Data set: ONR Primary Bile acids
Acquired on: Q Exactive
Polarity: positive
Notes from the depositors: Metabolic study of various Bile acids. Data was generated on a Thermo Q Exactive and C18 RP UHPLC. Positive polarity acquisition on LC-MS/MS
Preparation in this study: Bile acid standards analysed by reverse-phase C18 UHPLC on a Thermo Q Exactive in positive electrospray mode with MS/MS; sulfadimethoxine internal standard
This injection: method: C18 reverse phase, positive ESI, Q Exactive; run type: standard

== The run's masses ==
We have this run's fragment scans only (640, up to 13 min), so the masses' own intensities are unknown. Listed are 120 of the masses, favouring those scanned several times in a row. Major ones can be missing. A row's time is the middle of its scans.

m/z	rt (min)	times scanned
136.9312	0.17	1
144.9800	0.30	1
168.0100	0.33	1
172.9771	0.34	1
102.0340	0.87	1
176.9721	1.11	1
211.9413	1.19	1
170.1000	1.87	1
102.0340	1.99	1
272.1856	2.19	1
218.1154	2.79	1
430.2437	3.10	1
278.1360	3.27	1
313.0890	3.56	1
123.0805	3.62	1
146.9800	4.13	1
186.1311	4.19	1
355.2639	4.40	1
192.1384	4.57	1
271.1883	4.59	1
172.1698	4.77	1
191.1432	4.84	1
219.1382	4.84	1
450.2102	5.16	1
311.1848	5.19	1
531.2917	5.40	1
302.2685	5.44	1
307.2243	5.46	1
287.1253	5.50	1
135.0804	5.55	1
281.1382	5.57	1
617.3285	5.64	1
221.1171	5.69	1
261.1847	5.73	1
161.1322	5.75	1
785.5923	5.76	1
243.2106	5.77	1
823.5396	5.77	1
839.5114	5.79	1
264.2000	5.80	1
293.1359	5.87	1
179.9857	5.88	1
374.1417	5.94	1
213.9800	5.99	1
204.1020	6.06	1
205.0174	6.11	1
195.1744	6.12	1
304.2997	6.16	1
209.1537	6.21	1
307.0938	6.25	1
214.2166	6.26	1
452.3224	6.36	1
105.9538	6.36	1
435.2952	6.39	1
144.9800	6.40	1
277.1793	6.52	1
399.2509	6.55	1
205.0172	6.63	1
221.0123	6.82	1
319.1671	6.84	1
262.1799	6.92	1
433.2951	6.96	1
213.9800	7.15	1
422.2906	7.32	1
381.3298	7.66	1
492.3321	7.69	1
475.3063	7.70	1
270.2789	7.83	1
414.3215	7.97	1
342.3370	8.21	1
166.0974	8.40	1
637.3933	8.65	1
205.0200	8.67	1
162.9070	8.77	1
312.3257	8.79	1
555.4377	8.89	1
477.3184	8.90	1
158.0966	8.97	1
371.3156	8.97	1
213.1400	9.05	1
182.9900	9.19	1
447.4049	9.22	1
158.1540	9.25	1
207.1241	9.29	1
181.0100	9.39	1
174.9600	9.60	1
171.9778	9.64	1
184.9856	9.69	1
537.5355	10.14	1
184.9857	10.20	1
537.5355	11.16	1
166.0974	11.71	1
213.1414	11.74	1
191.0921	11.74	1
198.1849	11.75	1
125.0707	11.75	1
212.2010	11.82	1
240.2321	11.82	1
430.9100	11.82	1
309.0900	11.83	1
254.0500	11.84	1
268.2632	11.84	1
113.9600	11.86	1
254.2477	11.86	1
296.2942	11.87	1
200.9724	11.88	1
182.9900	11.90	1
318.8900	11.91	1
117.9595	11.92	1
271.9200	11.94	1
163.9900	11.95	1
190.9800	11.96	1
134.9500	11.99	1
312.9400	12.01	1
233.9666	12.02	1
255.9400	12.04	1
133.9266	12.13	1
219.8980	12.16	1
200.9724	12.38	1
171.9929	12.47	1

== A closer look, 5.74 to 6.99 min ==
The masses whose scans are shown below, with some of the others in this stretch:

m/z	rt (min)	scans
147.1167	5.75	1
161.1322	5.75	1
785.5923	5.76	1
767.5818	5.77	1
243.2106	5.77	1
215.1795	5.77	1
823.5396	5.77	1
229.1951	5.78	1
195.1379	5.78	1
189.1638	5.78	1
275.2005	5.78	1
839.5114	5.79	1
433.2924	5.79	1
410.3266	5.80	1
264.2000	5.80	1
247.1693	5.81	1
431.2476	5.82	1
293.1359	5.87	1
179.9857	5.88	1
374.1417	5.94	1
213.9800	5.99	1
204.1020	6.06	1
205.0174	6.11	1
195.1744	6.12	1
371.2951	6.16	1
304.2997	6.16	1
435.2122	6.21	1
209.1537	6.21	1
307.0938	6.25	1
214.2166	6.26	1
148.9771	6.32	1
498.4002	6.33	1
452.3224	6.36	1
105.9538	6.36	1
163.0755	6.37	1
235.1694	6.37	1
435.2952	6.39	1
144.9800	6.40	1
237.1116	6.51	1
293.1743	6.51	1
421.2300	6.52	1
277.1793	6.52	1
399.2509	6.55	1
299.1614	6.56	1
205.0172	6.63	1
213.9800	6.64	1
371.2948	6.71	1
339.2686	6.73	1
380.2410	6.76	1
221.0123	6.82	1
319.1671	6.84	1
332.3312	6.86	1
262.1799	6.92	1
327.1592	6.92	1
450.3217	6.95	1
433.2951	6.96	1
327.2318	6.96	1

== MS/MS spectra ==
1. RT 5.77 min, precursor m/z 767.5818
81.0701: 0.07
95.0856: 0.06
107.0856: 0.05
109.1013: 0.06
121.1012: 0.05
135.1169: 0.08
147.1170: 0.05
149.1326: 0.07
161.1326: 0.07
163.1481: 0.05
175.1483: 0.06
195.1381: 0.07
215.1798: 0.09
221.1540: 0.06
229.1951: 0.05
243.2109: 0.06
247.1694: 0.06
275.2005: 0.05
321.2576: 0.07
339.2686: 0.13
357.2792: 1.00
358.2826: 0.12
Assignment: [M+H]+ of C48H78O7; a weak lead is CC(CCC(=O)OC1CCC2(C)C(CCC3C2CC(O)C2(C)C(C(C)CCC(=O)O)CCC32)C1)C1CCC2C3CCC4CC(O)CCC4(C)C3CC(O)C12C or something close to it. Confidence 0.51.

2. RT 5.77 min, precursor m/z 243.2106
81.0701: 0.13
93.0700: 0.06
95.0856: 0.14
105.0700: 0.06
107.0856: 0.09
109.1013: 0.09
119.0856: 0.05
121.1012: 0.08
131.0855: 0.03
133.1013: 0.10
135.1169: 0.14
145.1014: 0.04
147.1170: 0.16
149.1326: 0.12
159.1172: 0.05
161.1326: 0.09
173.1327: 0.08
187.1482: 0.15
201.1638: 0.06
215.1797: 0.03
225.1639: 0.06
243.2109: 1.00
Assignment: The ion is C18H27+. Confidence 1.00.

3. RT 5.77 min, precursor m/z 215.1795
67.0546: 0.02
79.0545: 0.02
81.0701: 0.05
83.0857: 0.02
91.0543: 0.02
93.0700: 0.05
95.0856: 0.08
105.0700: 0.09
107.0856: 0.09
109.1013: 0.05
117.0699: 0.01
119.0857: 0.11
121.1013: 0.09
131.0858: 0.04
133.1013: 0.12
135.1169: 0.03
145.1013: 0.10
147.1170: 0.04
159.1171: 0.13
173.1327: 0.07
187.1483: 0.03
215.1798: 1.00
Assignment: The ion is C16H23+. Confidence 1.00.

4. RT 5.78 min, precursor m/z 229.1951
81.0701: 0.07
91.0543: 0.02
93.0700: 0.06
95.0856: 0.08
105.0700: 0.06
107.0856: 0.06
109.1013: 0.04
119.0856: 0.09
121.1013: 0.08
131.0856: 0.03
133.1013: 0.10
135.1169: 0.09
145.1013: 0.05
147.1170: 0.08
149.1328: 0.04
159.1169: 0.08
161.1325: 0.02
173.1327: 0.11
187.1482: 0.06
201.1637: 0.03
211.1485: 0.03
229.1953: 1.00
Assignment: The ion is C17H25+. Confidence 0.99.

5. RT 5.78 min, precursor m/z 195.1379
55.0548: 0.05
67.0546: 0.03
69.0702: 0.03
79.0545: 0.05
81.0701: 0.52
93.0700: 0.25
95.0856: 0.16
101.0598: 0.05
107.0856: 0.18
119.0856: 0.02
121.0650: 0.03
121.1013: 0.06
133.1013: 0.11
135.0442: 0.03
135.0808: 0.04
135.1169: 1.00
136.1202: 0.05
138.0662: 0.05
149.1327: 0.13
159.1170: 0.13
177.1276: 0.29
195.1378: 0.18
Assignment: C12H19O2+; most likely C12H18O2 as [M+H]+. No structure assigned. Confidence 0.93.

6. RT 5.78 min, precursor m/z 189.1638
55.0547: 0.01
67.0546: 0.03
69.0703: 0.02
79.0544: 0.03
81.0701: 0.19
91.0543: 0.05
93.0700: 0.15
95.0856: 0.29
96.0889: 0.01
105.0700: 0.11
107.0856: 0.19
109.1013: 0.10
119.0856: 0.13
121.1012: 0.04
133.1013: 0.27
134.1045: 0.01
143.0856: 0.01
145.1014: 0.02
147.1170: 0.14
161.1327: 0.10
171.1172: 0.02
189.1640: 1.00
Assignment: The ion is C14H21+. Confidence 1.00.

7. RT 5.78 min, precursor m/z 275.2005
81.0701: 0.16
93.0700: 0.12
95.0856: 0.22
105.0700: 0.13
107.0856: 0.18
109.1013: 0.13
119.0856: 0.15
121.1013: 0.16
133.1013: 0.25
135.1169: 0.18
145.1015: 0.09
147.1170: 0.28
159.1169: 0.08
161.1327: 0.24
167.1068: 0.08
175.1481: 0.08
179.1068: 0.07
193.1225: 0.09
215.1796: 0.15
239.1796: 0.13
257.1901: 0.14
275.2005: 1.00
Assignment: The ion is C18H27O2+. Confidence 1.00. Class: Fatty Acyls.

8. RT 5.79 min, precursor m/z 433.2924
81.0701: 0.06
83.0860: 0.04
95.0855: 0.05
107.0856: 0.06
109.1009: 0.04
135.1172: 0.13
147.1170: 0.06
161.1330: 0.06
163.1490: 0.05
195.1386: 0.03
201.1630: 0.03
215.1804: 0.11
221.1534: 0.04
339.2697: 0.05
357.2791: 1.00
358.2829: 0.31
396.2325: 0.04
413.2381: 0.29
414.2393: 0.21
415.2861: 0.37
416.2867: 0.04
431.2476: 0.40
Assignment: Unknown.

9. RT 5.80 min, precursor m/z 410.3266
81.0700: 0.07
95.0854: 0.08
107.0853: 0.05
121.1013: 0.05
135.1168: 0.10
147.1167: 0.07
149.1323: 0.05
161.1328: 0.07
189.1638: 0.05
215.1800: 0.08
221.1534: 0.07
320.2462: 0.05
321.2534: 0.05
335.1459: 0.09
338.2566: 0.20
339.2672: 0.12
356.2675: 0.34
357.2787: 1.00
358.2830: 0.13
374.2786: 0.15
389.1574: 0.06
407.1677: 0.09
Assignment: Likely Deoxycholic acid, CC(CCC(=O)O)C1CCC2C3CCC4CC(O)CCC4(C)C3CC(O)C12C or a close isomer (C24H40O4, [M+NH4]+). Confidence 0.81.
Chance of each structure for C24H40O4 [M+NH4]+: Deoxycholic acid, CC(CCC(=O)O)C1CCC2C3CCC4CC(O)CCC4(C)C3CC(O)C12C (0.39); Hyodeoxycholic acid, CC(CCC(=O)O)C1CCC2C3CC(O)C4CC(O)CCC4(C)C3CCC12C (0.08); ChenoDeoxyCholic acid, CC(CCC(=O)O)C1CCC2C3C(O)CC4CC(O)CCC4(C)C3CCC12C (0.08); CC(CCC(=O)O)C1CCC2C3CCC4CC(O)CCC4(C)C3C(O)CC12C (0.04); 11beta,12beta-Dihydroxy-5beta-cholan-24-oic Acid, CC(CCC(=O)O)C1CCC2C3CCC4CCCCC4(C)C3C(O)C(O)C12C (0.04); other (0.37)

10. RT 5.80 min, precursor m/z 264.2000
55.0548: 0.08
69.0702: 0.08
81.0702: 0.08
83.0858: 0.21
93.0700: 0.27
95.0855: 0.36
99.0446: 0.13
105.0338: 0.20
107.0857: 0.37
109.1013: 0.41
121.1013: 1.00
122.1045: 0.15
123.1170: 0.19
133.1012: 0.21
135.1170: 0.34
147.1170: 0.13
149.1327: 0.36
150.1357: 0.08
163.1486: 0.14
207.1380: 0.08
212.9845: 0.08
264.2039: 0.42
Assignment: Candidate ion formulas, none certain: C13H30NO2S+ 0.25.

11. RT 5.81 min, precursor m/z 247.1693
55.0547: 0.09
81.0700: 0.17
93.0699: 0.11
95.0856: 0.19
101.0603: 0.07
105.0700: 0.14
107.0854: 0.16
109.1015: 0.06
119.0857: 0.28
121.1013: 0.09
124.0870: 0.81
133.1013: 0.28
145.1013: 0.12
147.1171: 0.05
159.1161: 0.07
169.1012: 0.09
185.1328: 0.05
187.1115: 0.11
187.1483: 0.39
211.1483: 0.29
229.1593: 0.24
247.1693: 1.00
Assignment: Precursor loses H2O to 229.1593, 2 H2O to 211.1483, C2H4O2 to 187.1483. The ion is C16H23O2+. Confidence 1.00.

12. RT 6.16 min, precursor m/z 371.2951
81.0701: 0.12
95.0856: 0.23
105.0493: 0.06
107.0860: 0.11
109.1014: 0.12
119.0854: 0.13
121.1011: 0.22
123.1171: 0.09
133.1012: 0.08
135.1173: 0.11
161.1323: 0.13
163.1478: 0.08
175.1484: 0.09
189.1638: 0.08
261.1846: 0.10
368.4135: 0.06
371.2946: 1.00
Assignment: The ion is C25H39O2+. Confidence 0.99.

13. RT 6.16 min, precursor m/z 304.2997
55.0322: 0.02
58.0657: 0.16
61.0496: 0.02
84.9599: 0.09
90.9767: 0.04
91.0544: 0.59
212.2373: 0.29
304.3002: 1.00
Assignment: Benzododecinium, CCCCCCCCCCCC[N+](C)(C)Cc1ccccc1 or a close isomer (C21H38N, [M]+). Confidence 0.96.

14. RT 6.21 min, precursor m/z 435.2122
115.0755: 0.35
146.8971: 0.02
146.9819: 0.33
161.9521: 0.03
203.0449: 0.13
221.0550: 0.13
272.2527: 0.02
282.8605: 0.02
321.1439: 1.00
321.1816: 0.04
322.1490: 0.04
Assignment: C18H37NaO8P+; most likely C18H37O8P as [M+Na]+. No structure assigned. Confidence 0.98.
Chance of each structure for C18H37O8P [M+Na]+: bis(2-butoxyethyl) 2-(4-oxobutoxy)ethyl phosphate, CCCCOCCOP(=O)(OCCOCCCC)OCCOCCCC=O (0.11); CCCCOCCOP(=O)(OCCOCCCC)OCCOC(=O)CCC (in silico) (0.08); CCCCOCCOP(=O)(OCCOCCCC)OCCOC(=O)C(C)C (in silico) (0.03); other (0.78)

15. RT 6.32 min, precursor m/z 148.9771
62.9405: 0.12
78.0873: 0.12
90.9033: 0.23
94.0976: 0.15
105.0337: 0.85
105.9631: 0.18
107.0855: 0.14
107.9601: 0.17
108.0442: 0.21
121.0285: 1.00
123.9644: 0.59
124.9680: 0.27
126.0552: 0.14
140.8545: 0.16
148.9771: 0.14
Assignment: Reads as inorganic or metal-containing ion. This scan alone may not settle the call. Confidence 0.78.

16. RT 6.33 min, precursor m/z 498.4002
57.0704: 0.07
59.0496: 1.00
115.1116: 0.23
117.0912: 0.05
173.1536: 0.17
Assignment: C25H56NO8+; most likely C25H52O8 as [M+NH4]+. No structure assigned. Confidence 0.96. Class: Organooxygen compounds.
Chance of each structure for C25H52O8 [M+NH4]+: CCCCOCC(C)OCC(C)OCC(C)OCC(C)OCC(C)OCC(C)OCC(C)O (0.25); CCCCOC(C)COC(C)COC(C)COC(C)COC(C)COC(C)COC(C)CO (0.07); other (0.68)

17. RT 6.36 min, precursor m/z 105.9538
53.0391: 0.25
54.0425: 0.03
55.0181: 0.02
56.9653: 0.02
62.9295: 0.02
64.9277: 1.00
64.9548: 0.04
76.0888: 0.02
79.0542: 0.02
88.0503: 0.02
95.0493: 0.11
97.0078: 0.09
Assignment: Reads as inorganic or metal-containing ion. This scan alone may not settle the call. Confidence 0.78.

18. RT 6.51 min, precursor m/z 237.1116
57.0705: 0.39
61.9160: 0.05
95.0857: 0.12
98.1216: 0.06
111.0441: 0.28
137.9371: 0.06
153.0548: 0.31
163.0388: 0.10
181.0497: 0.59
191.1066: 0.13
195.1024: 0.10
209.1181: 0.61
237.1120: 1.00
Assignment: Precursor loses CH2O2 to 191.1066, C4H8 to 181.0497. The ion is C13H17O4+. This scan alone may not settle the call. Confidence 0.92.

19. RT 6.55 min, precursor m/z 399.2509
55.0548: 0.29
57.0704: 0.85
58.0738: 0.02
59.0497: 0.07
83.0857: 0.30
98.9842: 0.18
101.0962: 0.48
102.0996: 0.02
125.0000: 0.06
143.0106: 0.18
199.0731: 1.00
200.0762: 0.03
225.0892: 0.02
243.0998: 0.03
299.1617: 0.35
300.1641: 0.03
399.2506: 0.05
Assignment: Best structure, with high confidence: Tri(butoxyethyl)phosphate, CCCCOCCOP(=O)(OCCOCCCC)OCCOCCCC (C18H39O7P, [M+H]+). Confidence 0.97. Class: Organic phosphoric acids and derivatives.
Chance of each structure for C18H39O7P [M+H]+: Tri(butoxyethyl)phosphate, CCCCOCCOP(=O)(OCCOCCCC)OCCOCCCC (0.97); other (0.03)

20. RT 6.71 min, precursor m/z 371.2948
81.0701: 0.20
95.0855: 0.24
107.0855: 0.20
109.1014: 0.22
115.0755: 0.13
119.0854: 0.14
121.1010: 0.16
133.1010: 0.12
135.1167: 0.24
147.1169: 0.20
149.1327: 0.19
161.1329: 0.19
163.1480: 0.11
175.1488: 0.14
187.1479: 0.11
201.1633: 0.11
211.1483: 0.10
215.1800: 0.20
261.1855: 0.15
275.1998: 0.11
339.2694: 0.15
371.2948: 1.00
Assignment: Precursor loses CH4O to 339.2694. Likely Methyl Deoxycholate, COC(=O)CCC(C)C1CCC2C3CCC4CC(O)CCC4(C)C3CC(O)C12C or a close isomer (C25H42O4, [M+H-2H2O]+). Confidence 0.84.
Chance of each structure: Methyl Deoxycholate, COC(=O)CCC(C)C1CCC2C3CCC4CC(O)CCC4(C)C3CC(O)C12C as [M+H-2H2O]+ (0.26); COC(=O)CCC(C)C1CCC2C3C(O)CC4CC(O)CCC4(C)C3CCC12C as [M+H-2H2O]+ (0.06); COC(=O)CCC(C)C1CCC2C3CCC4C=CCCC4(C)C3CC(O)C12C as [M+H-H2O]+ (0.05); COC(=O)CCC(C)C1CCC2C3CCC4CC(O)CCC4(C)C3C(O)CC12C as [M+H-2H2O]+ (0.05); CC(CCC(=O)O)C1(C)CCC2C3C(O)CC4CC(O)CCC4(C)C3CCC21C as [M+H-2H2O]+ (0.03); other (0.55)

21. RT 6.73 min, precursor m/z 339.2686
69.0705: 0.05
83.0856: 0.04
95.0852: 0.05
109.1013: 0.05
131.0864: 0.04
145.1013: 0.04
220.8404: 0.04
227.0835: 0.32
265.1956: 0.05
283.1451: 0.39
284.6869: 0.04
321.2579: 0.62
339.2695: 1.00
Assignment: Precursor loses H2O to 321.2579. Ion formula probably C24H35O+.

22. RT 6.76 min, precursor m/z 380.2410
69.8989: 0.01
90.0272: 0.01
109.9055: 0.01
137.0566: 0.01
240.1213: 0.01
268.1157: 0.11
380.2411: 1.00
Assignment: Ion formula probably C19H35NNaO5+. Confidence 0.83.

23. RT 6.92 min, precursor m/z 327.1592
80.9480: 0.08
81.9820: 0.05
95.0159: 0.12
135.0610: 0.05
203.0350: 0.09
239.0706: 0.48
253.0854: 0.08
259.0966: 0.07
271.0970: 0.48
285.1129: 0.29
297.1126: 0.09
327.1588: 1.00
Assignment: C20H23O4+; most likely C20H22O4 as [M+H]+. No structure assigned. Confidence 0.99. Class: Coumarins and derivatives.
Chance of each structure for C20H22O4 [M+H]+: Dentatin, C=CC(C)(C)c1c2c(c(OC)c3ccc(=O)oc13)C=CC(C)(C)O2 (0.40); C=CC(C)(C)c1c(OC)c2c(c3ccc(=O)oc13)OC(C)(C)C=C2 (0.24); other (0.36)

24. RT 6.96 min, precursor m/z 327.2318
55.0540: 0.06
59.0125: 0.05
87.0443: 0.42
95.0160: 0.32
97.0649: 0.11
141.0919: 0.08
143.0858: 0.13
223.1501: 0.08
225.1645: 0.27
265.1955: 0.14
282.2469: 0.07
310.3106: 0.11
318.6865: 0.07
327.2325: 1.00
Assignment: Ion formula probably C22H31O2+. Confidence 0.76.

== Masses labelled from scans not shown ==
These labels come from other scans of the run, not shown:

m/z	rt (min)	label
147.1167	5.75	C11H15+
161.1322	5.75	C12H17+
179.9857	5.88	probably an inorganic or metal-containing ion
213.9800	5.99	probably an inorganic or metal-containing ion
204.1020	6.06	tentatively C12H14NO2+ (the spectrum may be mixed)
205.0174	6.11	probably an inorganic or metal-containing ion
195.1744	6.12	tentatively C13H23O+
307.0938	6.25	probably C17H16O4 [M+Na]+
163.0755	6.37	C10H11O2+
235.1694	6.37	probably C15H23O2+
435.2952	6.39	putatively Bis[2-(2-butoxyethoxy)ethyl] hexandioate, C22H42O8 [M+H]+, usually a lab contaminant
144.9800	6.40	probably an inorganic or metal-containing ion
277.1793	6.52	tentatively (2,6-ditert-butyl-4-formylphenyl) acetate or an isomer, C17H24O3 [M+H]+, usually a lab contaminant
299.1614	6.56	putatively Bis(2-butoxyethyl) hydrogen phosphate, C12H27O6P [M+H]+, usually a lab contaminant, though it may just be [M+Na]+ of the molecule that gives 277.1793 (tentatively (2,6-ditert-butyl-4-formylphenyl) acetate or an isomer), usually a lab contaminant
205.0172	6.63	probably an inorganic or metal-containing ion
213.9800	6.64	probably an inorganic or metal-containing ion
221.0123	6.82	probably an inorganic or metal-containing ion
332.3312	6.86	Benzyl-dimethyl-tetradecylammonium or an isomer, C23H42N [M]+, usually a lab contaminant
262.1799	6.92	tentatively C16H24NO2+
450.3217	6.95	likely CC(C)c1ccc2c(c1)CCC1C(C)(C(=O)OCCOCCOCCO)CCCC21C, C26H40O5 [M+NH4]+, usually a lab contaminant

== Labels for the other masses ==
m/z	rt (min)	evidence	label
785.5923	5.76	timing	probably [2M+H]+ of the molecule that gives 410.3266 (likely Deoxycholic acid or an isomer)
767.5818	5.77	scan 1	tentatively CC(CCC(=O)OC1CCC2(C)C(CCC3C2CC(O)C2(C)C(C(C)CCC(=O)O)CCC32)C1)C1CCC2C3CCC4CC(O)CCC4(C)C3CC(O)C12C or an isomer, C48H78O7 [M+H]+
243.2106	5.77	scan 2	C18H27+
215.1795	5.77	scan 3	C16H23+
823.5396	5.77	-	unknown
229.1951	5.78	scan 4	C17H25+
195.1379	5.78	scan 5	probably C12H18O2 [M+H]+
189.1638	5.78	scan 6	C14H21+
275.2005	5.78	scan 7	C18H27O2+
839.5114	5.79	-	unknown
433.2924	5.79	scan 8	unknown
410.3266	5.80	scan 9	likely Deoxycholic acid or an isomer, C24H40O4 [M+NH4]+
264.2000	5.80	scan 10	unknown
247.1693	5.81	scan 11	C16H23O2+
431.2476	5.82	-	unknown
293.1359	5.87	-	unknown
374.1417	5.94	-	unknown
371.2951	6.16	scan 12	C25H39O2+
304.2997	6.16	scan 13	Benzododecinium or an isomer, C21H38N [M]+, usually a lab contaminant
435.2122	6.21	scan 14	probably C18H37O8P [M+Na]+
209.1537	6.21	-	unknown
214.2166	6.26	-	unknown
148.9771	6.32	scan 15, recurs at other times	probably an inorganic or metal-containing ion (perhaps background, or a peak's tail)
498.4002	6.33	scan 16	probably C25H52O8 [M+NH4]+
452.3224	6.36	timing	probably [M+NH4]+ of the molecule that gives 435.2952 (putatively Bis[2-(2-butoxyethoxy)ethyl] hexandioate), usually a lab contaminant
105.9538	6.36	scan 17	probably an inorganic or metal-containing ion
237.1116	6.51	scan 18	probably C13H17O4+
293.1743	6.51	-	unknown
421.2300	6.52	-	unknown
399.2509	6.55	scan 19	Tri(butoxyethyl)phosphate, C18H39O7P [M+H]+, usually a lab contaminant
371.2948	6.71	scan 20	likely Methyl Deoxycholate or an isomer, C25H42O4 [M+H-2H2O]+
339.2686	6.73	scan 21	tentatively C24H35O+
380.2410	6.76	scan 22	tentatively C19H35NNaO5+
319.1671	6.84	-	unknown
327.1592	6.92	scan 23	probably C20H22O4 [M+H]+
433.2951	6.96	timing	probably [M+H]+ of the molecule that gives 450.3217 (C26H40O5), usually a lab contaminant
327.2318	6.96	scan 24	tentatively C22H31O2+

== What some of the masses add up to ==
- At 5.80 min, 2 masses probably come from one molecule, likely Deoxycholic acid or an isomer (C24H40O4): 410.3266 [M+NH4]+ and 785.5923 [2M+H]+.
- At 6.39 min, 2 masses probably come from one molecule, putatively Bis[2-(2-butoxyethoxy)ethyl] hexandioate (C22H42O8), usually a lab contaminant: 435.2952 [M+H]+ and 452.3224 [M+NH4]+.
- At 6.95 min, 2 masses probably come from one molecule, likely CC(C)c1ccc2c(c1)CCC1C(C)(C(=O)OCCOCCOCCO)CCCC21C (C26H40O5), usually a lab contaminant: 450.3217 [M+NH4]+ and 433.2951 [M+H]+.